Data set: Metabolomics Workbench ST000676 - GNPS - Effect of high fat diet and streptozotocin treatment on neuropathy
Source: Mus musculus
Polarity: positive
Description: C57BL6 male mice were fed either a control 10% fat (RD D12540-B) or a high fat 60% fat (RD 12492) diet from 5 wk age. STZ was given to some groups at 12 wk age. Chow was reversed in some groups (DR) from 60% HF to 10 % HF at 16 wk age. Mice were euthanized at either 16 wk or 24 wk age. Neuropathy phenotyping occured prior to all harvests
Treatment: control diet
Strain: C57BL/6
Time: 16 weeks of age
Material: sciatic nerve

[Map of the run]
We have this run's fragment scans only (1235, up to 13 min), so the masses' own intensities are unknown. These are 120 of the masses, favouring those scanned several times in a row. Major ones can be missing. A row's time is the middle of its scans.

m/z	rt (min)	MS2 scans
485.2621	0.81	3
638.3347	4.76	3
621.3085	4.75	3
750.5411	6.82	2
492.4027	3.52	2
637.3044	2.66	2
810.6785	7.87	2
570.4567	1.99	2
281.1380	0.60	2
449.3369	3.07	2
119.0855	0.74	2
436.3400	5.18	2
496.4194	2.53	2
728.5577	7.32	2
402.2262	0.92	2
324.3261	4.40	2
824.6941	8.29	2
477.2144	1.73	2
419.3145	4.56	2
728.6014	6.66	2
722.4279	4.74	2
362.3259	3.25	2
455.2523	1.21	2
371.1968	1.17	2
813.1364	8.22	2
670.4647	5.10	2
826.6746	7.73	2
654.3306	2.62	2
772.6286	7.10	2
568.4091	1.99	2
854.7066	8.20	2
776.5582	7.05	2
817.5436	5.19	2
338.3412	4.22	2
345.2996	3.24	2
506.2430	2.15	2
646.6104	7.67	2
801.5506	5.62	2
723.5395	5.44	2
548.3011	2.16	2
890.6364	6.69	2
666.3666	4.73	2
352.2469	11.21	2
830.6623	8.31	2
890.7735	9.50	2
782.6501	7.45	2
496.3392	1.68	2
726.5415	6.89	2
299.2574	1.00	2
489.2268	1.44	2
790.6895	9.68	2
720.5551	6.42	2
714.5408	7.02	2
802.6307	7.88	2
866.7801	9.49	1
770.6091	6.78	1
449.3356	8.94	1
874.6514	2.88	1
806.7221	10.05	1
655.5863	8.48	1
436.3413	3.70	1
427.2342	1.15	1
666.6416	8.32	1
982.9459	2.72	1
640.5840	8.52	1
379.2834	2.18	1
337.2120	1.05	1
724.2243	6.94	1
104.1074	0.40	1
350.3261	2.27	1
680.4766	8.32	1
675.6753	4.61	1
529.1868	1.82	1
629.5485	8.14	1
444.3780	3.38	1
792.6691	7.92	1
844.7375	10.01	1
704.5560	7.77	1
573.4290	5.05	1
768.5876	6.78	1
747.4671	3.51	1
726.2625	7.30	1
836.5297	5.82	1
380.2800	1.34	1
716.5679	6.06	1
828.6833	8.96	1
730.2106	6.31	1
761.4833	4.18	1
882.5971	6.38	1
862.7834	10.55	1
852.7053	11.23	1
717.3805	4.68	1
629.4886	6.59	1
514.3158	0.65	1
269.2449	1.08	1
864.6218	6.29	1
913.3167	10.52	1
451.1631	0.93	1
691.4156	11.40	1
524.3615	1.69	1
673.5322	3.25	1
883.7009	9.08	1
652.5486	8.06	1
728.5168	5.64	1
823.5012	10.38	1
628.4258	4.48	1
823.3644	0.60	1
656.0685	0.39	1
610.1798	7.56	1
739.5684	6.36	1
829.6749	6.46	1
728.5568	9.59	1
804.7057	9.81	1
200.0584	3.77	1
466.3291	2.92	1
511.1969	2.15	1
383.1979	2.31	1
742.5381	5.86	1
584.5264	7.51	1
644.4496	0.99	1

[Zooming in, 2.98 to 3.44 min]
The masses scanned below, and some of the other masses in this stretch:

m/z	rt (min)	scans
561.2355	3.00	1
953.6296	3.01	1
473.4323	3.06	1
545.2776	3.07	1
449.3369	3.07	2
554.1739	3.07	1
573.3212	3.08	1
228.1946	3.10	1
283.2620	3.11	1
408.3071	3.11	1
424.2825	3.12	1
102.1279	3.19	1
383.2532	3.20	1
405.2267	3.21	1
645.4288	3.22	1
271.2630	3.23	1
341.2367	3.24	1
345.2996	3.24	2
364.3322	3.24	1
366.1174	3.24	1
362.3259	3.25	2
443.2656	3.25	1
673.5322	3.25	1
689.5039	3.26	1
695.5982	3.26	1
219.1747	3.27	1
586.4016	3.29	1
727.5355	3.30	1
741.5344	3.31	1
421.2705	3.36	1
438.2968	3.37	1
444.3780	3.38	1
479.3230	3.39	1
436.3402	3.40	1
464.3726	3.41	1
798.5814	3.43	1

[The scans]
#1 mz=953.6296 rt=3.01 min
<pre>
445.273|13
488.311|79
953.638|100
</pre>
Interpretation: A weak lead: LPE O-18:1, C23H48NO6P, [2M+Na]+. Another ion of the same compound would help confirm this.

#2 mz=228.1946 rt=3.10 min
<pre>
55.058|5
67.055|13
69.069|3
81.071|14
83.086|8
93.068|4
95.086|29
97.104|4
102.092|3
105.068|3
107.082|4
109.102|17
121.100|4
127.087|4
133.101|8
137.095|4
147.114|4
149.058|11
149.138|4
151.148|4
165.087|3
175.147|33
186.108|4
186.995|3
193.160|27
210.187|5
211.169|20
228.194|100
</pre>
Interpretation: Precursor loses NH3 to 211.169. Low-mass fragments fit 151.148 C11H19+, 109.102 C8H13+, 102.092 C5H12NO+, 95.086 C7H11+, 83.086 C6H11+, 69.069 C5H9+, 67.055 C5H7+.

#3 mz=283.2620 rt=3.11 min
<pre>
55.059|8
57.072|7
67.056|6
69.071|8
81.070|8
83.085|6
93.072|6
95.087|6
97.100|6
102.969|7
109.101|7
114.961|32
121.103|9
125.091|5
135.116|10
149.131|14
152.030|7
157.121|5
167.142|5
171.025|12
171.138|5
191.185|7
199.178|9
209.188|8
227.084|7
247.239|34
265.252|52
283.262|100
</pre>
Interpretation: A weak lead: FA 18:1, C18H34O2, [M+H]+.

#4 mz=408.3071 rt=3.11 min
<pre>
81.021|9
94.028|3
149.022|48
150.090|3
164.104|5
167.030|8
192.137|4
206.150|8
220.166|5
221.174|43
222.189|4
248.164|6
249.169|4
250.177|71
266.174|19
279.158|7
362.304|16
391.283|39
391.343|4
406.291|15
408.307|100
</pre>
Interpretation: Precursor loses NH3 to 391.283. Ranked ion formulas (unconfirmed): C22H43NNaO4+, score 0.22.

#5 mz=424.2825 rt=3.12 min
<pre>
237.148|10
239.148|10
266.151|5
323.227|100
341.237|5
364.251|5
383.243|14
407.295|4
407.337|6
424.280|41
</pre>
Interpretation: Best ion formula, uncertain: C27H38NO3+. A better scan would help confirm this.

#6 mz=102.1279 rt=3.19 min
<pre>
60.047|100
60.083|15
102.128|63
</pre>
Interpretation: Best ion formula, uncertain: C6H16N+.

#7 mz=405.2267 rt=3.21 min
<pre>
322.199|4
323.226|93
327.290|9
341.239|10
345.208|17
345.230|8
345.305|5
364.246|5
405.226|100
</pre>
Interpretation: Ranked ion formulas (unconfirmed): C24H29N4O2+, score 0.17.

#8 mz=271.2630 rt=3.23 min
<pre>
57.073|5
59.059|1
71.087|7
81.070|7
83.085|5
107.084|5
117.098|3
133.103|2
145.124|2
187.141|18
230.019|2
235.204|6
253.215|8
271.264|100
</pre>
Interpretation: Best ion formula, uncertain: C17H35O2+. A better scan would help confirm this.

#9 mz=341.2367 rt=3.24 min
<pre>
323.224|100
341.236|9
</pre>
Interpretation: Reads as calcium adduct ion (CaC18H37O3+).

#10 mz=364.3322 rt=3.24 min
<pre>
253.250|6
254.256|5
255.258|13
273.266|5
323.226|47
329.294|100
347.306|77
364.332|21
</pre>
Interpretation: Best ion formula, uncertain: C22H42N3O+. Another ion of the same compound would help confirm this.
Annotated peaks: 329.294 C22H37N2+; 347.306 C22H39N2O+; 364.332 C22H42N3O+ (precursor)

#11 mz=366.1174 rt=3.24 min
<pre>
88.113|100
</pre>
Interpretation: Low-mass fragments fit 88.113 C5H14N+. Ranked ion formulas (unconfirmed): C17H20NO8+, score 0.69.

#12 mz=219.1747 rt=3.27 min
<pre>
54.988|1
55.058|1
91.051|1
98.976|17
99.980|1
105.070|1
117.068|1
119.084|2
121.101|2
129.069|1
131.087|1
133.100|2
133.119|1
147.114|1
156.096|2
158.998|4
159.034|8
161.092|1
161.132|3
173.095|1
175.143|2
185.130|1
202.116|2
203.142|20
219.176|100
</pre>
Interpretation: Low-mass fragments fit 161.132 C12H17+, 121.101 C9H13+, 105.070 C8H9+.

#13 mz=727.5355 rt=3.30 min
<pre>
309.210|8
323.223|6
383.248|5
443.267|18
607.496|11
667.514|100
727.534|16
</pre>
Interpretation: Precursor loses C2H4O2 to 667.514. Ranked ion formulas (unconfirmed): C40H76N2O7P+, score 0.26.

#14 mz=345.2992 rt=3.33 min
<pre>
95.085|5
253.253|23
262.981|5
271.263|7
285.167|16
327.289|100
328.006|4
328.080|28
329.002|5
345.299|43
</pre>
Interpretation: A weak lead: MG 17:0, C20H40O4, [M+H]+.
Annotated peaks: 95.085 C7H11+; 253.253 C17H33O+; 271.263 C17H35O2+; 327.289 C20H39O3+; 345.299 C20H41O4+ (precursor)

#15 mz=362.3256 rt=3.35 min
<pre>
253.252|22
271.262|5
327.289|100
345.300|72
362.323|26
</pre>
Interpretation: Elutes with scan 14, and together they fit one molecule, C20H40O4, as [M+H]+ there and [M+NH4]+ here. Likely the lipid MG 17:0 (C20H40O4, [M+NH4]+).
Annotated peaks: 253.252 C17H33O+; 271.262 C17H35O2+; 327.289 C20H39O3+; 345.300 C20H41O4+; 362.323 C20H44NO4+ (precursor)

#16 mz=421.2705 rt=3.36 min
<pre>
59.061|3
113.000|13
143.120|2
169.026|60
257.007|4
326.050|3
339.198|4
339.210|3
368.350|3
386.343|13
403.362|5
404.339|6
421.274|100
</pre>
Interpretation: Ranked ion formulas (unconfirmed): C21H42O6P+, score 0.15.

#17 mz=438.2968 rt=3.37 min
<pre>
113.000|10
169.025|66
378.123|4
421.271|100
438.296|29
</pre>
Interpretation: Precursor loses NH3 to 421.271. Ranked ion formulas (unconfirmed): C21H45NO6P+, score 0.61; C26H41NNaO3+, score 0.16. Under C21H45NO6P+: peaks explained: 421.271 C21H42O6P+, 169.025 C4H10O5P+, 113.000 CH6O4P+.

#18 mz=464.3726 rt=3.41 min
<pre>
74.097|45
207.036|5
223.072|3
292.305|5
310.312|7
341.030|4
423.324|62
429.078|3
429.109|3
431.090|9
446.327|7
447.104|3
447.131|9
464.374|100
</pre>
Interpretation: Best ion formula, uncertain: C28H50NO4+. A better scan would help confirm this.

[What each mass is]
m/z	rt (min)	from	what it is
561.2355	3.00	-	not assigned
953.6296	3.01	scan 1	tentatively LPE O-18:1, C23H48NO6P [2M+Na]+
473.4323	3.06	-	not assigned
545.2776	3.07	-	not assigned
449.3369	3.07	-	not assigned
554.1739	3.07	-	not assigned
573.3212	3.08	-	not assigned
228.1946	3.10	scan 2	not assigned
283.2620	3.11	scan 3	tentatively FA 18:1, C18H34O2 [M+H]+
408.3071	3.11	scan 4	not assigned
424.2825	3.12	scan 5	tentatively C27H38NO3+
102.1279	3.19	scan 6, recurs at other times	tentatively C6H16N+ (perhaps background, or a peak's tail)
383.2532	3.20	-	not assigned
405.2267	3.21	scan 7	not assigned
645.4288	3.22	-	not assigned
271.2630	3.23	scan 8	tentatively C17H35O2+
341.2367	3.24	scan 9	probably a calcium adduct ion
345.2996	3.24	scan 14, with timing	probably [M+H]+ of the molecule that gives 362.3259 (likely MG 17:0)
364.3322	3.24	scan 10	tentatively C22H42N3O+
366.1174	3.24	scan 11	not assigned
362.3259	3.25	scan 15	likely MG 17:0, C20H40O4 [M+NH4]+
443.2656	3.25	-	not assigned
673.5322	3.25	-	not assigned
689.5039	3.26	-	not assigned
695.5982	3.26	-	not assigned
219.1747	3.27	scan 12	not assigned
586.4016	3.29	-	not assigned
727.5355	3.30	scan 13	not assigned
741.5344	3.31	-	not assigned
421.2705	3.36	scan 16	not assigned
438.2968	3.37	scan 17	not assigned
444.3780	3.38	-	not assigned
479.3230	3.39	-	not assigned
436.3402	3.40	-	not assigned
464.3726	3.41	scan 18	tentatively C28H50NO4+
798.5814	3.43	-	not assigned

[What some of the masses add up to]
- At 3.25 min, 2 masses probably come from one molecule, likely MG 17:0 (C20H40O4): 362.3259 [M+NH4]+ and 345.2996 [M+H]+.